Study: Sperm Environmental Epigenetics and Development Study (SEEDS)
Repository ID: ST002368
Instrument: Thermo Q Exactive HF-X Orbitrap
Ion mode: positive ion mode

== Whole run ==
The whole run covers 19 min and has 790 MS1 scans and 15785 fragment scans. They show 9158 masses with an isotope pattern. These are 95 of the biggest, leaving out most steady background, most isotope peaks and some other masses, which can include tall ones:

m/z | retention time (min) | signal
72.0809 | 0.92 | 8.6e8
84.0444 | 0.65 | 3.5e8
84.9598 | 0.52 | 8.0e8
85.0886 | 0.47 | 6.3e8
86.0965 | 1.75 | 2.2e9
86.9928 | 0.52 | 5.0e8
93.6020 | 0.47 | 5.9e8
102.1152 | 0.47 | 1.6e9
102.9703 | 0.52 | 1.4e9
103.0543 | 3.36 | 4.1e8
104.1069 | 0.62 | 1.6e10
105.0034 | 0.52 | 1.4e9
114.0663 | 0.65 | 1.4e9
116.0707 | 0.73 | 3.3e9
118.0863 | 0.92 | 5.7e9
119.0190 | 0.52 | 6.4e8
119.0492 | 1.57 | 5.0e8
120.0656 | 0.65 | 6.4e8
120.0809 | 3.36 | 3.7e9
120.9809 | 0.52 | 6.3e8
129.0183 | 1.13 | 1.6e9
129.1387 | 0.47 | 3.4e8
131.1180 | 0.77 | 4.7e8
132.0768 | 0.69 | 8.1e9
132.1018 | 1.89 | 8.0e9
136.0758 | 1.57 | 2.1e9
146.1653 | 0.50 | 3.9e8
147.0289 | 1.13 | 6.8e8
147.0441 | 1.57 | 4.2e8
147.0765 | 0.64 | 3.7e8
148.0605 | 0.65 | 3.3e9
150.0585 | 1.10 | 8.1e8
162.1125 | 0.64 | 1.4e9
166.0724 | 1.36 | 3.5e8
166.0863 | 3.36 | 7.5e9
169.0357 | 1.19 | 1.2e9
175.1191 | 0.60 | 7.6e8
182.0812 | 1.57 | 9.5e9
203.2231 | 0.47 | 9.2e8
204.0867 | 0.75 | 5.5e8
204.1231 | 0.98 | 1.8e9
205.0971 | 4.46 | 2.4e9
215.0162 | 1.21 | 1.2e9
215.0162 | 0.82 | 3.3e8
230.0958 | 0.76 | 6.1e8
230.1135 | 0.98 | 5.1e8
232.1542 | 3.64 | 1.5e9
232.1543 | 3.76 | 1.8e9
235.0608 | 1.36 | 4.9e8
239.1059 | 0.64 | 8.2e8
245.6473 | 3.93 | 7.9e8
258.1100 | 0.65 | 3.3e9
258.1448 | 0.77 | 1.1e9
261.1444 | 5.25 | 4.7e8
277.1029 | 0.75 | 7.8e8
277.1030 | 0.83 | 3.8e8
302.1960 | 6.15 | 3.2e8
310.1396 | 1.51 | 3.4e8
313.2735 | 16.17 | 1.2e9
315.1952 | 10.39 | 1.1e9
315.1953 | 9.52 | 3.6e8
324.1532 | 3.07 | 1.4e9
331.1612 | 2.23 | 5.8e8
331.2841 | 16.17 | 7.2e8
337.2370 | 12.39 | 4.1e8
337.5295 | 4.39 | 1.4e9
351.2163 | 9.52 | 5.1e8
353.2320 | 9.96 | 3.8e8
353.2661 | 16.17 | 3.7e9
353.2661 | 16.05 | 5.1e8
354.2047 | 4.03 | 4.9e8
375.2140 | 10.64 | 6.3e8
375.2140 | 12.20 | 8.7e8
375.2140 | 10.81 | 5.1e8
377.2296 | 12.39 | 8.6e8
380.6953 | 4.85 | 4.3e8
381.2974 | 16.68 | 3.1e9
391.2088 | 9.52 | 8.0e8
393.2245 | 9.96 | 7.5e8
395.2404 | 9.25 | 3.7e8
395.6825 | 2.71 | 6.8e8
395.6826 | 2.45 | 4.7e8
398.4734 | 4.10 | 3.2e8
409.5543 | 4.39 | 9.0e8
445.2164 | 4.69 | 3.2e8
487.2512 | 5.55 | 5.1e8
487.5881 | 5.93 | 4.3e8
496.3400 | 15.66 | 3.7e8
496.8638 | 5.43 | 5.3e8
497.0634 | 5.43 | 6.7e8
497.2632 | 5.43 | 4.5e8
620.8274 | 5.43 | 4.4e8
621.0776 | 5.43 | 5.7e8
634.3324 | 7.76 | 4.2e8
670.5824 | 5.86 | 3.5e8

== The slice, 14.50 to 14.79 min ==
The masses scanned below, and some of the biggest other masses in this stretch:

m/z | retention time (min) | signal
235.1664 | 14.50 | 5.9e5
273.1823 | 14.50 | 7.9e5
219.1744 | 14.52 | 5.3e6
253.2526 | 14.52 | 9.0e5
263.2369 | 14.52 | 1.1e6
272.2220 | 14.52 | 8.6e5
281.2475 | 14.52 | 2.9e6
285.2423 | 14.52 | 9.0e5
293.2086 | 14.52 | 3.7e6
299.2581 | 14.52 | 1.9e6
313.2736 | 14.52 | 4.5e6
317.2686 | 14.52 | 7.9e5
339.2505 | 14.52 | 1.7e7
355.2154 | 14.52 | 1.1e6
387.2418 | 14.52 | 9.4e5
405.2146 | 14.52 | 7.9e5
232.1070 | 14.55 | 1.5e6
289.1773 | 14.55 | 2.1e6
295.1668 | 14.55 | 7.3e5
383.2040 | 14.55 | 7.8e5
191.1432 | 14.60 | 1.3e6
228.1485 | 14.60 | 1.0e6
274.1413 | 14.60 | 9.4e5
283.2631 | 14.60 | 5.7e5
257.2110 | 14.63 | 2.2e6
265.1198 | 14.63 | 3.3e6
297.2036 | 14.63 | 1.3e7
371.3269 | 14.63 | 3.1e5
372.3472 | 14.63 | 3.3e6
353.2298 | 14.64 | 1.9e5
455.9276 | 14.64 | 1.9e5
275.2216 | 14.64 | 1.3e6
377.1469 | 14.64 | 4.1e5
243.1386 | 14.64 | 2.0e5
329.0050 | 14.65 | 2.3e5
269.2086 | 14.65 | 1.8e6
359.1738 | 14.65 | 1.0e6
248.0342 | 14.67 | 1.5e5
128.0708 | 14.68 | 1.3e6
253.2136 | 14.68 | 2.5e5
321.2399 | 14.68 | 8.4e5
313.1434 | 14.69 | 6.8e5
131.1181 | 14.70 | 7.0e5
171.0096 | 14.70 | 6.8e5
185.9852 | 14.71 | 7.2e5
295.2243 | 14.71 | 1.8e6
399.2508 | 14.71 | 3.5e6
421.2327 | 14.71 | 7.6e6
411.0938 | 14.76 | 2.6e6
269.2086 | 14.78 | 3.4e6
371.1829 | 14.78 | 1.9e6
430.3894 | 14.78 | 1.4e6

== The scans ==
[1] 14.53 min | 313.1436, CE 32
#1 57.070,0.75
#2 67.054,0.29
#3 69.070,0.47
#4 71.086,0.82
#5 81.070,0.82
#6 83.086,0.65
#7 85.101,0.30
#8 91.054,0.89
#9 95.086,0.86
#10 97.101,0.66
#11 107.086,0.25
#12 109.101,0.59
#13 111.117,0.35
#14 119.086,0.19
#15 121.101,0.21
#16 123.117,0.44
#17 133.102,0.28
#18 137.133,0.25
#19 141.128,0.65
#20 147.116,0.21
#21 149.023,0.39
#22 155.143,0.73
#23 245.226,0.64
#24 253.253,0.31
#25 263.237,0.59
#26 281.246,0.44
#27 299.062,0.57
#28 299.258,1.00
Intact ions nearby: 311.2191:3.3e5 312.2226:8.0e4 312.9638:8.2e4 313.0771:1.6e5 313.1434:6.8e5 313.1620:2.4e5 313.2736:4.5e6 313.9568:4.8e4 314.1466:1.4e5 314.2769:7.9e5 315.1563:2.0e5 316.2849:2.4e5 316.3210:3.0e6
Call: Fragments with one fitting formula: 155.143 C10H19O+, 141.128 C9H17O+, 133.102 C10H13+, 123.117 C9H15+, 121.101 C9H13+, 119.086 C9H11+, 111.117 C8H15+, 109.101 C8H13+, 107.086 C8H11+, 97.101 C7H13+, 95.086 C7H11+, 91.054 C7H7+, 85.101 C6H13+, 83.086 C6H11+, 81.070 C6H9+, 71.086 C5H11+, 69.070 C5H9+, 67.054 C5H7+, 57.070 C4H9+. Possible markers: 91.054 (benzyl or tropylium). No formula scored well. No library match. The spectrum may be mixed.

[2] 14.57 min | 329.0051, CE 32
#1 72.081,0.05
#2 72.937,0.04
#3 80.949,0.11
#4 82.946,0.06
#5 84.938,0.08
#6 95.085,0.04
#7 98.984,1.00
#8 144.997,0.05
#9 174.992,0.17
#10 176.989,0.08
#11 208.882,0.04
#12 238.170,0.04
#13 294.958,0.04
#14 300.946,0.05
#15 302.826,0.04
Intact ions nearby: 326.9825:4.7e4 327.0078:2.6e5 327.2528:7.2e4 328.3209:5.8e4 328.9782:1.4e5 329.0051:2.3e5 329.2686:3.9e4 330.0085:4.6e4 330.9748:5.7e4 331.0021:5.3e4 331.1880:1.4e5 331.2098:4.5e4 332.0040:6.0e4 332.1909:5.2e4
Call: Reads as inorganic or metal-containing ion. The spectrum may be mixed.

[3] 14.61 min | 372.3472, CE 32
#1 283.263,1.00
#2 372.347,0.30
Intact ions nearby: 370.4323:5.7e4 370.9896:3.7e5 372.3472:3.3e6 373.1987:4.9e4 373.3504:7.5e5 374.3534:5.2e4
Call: [M]+ of C22H46NO3; probably 2-hexadecanoyloxyethyl-(2-hydroxyethyl)-dimethylazanium, CCCCCCCCCCCCCCCC(=O)OCC[N+](C)(C)CCO or a near isomer.
Fragment ions:
  m/z 283.263 C18H35O2+ (C4H11NO lost)
  m/z 372.347 C22H46NO3+ precursor

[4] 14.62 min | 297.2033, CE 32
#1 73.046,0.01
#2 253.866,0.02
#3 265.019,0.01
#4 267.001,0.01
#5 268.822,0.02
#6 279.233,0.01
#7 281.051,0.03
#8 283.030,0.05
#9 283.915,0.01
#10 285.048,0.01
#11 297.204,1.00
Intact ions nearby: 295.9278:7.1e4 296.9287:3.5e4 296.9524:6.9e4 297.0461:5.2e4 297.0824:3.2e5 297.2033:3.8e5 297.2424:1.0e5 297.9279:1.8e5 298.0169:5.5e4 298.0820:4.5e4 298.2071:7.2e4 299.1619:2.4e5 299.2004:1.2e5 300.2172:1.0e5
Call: Reads as siloxane background ion. This scan alone may not settle the call. The spectrum may be mixed.

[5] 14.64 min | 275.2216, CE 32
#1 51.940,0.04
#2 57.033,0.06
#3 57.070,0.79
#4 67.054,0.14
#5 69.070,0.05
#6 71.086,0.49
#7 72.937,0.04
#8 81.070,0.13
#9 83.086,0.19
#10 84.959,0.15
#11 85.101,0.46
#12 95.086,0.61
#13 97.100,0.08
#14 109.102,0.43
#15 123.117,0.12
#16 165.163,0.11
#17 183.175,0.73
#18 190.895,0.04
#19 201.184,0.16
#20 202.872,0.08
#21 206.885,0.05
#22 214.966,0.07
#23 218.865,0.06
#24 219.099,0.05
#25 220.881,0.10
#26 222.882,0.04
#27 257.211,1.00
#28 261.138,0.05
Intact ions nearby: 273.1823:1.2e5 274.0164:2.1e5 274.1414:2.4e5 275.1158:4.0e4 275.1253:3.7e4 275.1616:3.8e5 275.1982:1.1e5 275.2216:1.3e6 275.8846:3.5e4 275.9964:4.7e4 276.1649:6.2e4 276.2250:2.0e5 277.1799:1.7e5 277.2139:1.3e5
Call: [M+H]+ of MG 12:0, C15H30O4.
Fragment ions:
  m/z 57.033 C3H5O+
  m/z 57.070 C4H9+
  m/z 67.054 C5H7+
  m/z 69.070 C5H9+
  m/z 71.086 C5H11+
  m/z 81.070 C6H9+
  m/z 83.086 C6H11+
  m/z 85.101 C6H13+
  m/z 95.086 C7H11+
  m/z 109.102 C8H13+
  m/z 123.117 C9H15+
  m/z 165.163 C12H21+
  m/z 183.175 C12H23O+ (C3H8O3 lost)
  m/z 257.211 C15H29O3+ (H2O lost)

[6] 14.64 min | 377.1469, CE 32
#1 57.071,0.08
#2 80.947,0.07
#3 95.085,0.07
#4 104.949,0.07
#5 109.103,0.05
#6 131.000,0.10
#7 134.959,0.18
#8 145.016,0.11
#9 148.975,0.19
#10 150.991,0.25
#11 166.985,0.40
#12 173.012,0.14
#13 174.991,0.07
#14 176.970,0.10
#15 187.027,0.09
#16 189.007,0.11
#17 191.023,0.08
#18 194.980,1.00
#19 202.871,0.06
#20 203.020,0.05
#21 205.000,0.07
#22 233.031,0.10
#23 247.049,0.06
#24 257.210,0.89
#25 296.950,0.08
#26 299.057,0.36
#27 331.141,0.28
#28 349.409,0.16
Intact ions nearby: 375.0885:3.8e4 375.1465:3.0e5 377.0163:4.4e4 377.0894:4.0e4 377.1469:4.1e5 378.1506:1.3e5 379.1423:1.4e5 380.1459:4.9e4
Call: Mass differences fit CH2O2 to 331.141. Fragments with one fitting formula: 95.085 C7H11+. No formula scored well. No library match.

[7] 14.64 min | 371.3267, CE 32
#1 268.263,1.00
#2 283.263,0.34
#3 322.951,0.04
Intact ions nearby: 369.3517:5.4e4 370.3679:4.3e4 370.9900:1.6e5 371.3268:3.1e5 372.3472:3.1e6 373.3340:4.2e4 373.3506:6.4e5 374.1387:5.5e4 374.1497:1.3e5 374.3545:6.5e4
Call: Ion formula C21H43N2O3+; adduct and structure open.
Fragment ions:
  m/z 268.263 C17H34NO+
  m/z 283.263 C18H35O2+ (C3H8N2O lost)

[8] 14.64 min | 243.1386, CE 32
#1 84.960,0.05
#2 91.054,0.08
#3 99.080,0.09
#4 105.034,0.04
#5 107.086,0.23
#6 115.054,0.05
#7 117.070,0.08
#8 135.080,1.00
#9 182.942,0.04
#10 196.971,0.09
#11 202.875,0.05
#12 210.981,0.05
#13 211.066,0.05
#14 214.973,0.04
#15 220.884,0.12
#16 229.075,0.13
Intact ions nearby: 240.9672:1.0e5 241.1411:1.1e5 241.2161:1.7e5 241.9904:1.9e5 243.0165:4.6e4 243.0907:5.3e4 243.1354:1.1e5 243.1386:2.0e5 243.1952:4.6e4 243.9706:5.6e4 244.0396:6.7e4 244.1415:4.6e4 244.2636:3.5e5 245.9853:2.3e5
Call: Tentative formulas, best first: C16H19O2+ 0.58. Under C16H19O2+: peaks explained: 135.080 C9H11O+, 117.070 C9H9+, 115.054 C9H7+, 107.086 C8H11+, 105.034 C7H5O+, 99.080 C6H11O+, 91.054 C7H7+. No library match. The spectrum may be mixed.

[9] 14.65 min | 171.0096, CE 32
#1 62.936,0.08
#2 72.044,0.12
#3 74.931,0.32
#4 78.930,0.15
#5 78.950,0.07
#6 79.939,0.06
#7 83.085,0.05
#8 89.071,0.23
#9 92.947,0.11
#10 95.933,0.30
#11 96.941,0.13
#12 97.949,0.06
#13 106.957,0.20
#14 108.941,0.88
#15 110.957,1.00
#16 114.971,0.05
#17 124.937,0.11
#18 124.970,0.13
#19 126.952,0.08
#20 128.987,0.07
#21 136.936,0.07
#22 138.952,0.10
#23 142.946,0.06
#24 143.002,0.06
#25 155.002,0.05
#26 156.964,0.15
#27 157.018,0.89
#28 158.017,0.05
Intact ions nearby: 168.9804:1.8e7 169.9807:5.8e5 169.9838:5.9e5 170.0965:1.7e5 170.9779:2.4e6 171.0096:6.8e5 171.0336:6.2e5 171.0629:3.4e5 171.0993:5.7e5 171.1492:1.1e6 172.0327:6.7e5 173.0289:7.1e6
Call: Reads as inorganic or metal-containing ion. The spectrum may be mixed.

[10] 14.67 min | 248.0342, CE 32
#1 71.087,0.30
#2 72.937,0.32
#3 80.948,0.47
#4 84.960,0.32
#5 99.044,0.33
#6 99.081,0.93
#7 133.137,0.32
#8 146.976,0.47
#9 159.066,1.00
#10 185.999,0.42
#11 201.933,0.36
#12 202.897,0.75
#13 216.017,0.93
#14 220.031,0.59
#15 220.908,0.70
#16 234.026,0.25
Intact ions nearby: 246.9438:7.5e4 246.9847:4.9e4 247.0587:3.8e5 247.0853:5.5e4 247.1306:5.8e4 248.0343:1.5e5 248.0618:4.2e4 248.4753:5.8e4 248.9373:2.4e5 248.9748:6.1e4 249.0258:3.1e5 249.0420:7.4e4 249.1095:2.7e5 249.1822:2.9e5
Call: Reads as inorganic or metal-containing ion.

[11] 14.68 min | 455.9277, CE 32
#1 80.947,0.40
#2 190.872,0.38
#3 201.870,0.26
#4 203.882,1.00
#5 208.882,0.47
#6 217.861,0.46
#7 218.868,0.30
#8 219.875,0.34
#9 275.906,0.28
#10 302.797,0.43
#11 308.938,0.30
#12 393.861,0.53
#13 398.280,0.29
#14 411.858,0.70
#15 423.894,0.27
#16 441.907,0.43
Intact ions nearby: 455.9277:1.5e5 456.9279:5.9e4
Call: Reads as inorganic or metal-containing ion.

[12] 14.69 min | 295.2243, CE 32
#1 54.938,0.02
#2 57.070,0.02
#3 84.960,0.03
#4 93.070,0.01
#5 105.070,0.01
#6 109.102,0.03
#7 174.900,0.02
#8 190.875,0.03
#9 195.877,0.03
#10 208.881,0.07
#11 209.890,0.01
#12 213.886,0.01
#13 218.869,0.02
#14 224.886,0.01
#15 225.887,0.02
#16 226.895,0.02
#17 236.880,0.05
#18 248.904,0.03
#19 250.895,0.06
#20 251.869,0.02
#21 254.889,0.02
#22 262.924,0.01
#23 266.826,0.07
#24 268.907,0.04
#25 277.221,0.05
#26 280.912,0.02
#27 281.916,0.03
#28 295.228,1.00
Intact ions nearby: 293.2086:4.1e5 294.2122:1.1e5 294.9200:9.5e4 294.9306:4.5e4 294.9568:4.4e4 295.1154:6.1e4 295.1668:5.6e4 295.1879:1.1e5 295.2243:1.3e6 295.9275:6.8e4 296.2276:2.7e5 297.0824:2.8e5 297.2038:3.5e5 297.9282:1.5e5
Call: Fragments with one fitting formula: 93.070 C7H9+, 57.070 C4H9+. No formula scored well. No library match.

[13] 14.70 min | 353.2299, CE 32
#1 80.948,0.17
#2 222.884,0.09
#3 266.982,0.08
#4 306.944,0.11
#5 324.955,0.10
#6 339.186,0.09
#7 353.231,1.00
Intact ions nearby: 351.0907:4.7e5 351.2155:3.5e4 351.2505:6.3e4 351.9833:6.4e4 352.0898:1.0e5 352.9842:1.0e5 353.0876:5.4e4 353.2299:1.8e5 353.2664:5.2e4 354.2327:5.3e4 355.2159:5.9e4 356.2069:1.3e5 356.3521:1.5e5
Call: Best ion formula, uncertain: C18H34NaO5+. Another ion of the same compound would help confirm this. The spectrum may be mixed.

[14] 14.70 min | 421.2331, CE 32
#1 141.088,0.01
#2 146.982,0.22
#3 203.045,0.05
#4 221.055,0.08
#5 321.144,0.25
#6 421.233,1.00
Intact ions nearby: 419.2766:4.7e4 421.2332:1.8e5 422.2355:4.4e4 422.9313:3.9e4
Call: C18H39NaO7P+; most likely C18H39O7P as [M+Na]+. No structure assigned. Likely class: Organic phosphoric acids and derivatives.
Ranked candidates for C18H39O7P [M+Na]+:
  0.17 Tri(butoxyethyl)phosphate, CCCCOCCOP(=O)(OCCOCCCC)OCCOCCCC
  0.83 something else
Fragment ions:
  m/z 146.982 C2H5NaO4P+
  m/z 203.045 C6H13NaO4P+
  m/z 221.055 C6H15NaO5P+
  m/z 321.144 C12H27NaO6P+
  m/z 421.233 C18H39NaO7P+ precursor

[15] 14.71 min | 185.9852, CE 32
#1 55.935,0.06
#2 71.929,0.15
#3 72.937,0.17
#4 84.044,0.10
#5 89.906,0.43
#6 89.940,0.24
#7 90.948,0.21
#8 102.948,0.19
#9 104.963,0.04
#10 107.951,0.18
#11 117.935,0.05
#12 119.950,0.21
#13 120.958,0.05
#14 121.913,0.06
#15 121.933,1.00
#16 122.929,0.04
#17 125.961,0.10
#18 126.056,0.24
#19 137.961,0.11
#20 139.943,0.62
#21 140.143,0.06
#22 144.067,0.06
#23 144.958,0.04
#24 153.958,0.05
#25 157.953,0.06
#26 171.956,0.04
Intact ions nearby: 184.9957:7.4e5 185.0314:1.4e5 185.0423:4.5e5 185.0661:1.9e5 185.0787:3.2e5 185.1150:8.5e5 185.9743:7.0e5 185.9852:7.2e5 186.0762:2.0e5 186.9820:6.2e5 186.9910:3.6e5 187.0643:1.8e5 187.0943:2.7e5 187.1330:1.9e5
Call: Reads as inorganic or metal-containing ion. The spectrum may be mixed.

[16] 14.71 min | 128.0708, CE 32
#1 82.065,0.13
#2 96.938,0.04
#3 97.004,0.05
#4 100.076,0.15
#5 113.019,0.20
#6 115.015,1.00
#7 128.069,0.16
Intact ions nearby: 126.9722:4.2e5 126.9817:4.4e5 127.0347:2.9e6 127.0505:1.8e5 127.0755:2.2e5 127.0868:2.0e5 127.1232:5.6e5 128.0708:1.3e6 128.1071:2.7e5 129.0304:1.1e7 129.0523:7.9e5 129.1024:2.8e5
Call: Best ion formula, uncertain: C6H10NO2+. This spectrum alone may not be enough to confirm it. Some main peaks are unassigned, so the spectrum may be mixed.

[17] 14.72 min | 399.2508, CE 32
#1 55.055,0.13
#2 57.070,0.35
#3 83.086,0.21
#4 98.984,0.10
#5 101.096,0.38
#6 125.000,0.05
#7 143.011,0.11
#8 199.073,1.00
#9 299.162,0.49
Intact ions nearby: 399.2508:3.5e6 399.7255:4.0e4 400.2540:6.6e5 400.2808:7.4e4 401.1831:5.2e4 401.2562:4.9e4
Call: Comes out with scan 14, and the two masses fit one molecule, C18H39O7P, as [M+Na]+ there and [M+H]+ here. [M+H]+ of C18H39O7P: Tri(butoxyethyl)phosphate, CCCCOCCOP(=O)(OCCOCCCC)OCCOCCCC.
Ranked candidates for C18H39O7P [M+H]+:
  0.97 Tri(butoxyethyl)phosphate, CCCCOCCOP(=O)(OCCOCCCC)OCCOCCCC
  0.03 something else
Fragment ions:
  m/z 55.055 C4H7+
  m/z 57.070 C4H9+ from *CCCC
  m/z 83.086 C6H11+
  m/z 98.984 H4O4P+
  m/z 101.096 C6H13O+ from *CCOCCCC
  m/z 125.000 C2H6O4P+
  m/z 143.011 C2H8O5P+
  m/z 199.073 C6H16O5P+
  m/z 299.162 C12H28O6P+ from *OP(=O)(OCCOCCCC)OCCOCCCC

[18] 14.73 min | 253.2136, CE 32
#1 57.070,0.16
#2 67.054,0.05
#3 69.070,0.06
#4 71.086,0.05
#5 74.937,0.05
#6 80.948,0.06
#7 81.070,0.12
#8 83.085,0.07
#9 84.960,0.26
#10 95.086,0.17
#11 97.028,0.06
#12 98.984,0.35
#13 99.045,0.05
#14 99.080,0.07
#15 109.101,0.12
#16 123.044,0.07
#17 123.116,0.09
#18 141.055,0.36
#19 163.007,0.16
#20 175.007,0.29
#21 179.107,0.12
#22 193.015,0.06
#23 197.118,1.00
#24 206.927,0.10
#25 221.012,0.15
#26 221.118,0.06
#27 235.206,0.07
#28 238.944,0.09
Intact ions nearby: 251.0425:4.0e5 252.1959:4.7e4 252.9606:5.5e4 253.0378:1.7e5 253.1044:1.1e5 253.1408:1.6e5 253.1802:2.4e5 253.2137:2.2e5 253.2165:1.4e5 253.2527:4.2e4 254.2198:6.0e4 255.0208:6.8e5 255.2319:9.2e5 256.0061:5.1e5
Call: Fragments with one fitting formula: 71.086 C5H11+, 57.070 C4H9+. No formula scored well. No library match. The spectrum may be mixed.

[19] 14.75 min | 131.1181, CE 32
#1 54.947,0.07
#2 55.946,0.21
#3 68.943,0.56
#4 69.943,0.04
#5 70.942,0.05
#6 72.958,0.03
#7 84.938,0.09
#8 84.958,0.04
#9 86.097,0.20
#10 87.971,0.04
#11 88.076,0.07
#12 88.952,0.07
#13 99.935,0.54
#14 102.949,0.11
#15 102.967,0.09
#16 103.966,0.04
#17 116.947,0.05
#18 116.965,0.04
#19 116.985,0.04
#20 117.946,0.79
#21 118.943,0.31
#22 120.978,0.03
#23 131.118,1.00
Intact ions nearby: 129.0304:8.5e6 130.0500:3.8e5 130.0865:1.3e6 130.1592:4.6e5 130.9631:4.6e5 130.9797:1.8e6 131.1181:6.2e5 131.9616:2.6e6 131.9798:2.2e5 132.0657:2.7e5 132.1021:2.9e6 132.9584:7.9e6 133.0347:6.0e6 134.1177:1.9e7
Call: Reads as inorganic or metal-containing ion. The spectrum may be mixed.

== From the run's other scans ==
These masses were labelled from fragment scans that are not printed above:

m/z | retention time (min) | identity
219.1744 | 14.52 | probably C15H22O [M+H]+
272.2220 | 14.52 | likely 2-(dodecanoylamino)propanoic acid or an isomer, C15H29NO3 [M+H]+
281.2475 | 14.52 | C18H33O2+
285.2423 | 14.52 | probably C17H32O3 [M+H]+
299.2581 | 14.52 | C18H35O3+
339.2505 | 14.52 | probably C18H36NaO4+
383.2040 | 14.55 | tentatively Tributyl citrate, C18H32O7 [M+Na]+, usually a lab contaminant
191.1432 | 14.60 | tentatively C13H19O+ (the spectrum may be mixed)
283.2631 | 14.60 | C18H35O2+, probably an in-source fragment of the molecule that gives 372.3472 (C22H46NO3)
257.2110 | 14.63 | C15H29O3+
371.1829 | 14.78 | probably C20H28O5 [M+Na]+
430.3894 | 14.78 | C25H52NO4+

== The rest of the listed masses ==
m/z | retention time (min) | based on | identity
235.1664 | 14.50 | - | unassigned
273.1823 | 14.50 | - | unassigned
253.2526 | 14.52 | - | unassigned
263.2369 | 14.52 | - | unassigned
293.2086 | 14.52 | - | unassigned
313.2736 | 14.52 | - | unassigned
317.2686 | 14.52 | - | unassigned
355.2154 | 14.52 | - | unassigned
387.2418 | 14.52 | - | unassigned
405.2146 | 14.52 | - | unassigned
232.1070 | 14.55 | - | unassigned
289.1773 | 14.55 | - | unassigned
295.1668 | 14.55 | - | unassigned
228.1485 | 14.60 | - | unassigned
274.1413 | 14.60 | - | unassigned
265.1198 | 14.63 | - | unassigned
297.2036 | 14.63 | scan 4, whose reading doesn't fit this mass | unassigned
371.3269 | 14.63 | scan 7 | C21H43N2O3+
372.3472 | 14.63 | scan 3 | likely 2-hexadecanoyloxyethyl-(2-hydroxyethyl)-dimethylazanium or an isomer, C22H46NO3 [M]+
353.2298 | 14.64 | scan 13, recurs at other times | tentatively C18H34NaO5+ (the spectrum may be mixed) (perhaps background, or a peak's tail)
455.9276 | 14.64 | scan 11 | probably an inorganic or metal-containing ion
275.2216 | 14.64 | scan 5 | MG 12:0, C15H30O4 [M+H]+
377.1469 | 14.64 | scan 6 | unassigned
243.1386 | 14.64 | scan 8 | unassigned
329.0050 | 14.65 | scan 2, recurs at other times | probably an inorganic or metal-containing ion (perhaps background, or a peak's tail)
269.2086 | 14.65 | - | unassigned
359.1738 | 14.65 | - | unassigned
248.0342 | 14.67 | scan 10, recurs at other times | probably an inorganic or metal-containing ion (perhaps background, or a peak's tail)
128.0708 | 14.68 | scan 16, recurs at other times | tentatively C6H10NO2+ (the spectrum may be mixed) (perhaps background, or a peak's tail)
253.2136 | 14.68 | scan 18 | unassigned
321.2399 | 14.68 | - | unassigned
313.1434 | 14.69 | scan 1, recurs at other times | unassigned (perhaps background, or a peak's tail)
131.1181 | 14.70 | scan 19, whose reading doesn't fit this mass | unassigned
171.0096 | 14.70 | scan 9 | probably an inorganic or metal-containing ion
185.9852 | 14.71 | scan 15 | probably an inorganic or metal-containing ion
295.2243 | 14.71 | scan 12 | unassigned
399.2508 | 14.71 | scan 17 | Tri(butoxyethyl)phosphate, C18H39O7P [M+H]+, usually a lab contaminant
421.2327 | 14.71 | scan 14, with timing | probably [M+Na]+ of the molecule that gives 399.2508 (Tri(butoxyethyl)phosphate), usually a lab contaminant
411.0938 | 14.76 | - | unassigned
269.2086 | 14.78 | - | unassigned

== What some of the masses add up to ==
- At 14.63 min, 2 masses probably come from one molecule, likely 2-hexadecanoyloxyethyl-(2-hydroxyethyl)-dimethylazanium or an isomer (C22H46NO3): 372.3472 [M]+ and 283.2631 fragment.
- At 14.71 min, 2 masses probably come from one molecule, Tri(butoxyethyl)phosphate (C18H39O7P), usually a lab contaminant: 399.2508 [M+H]+ and 421.2327 [M+Na]+.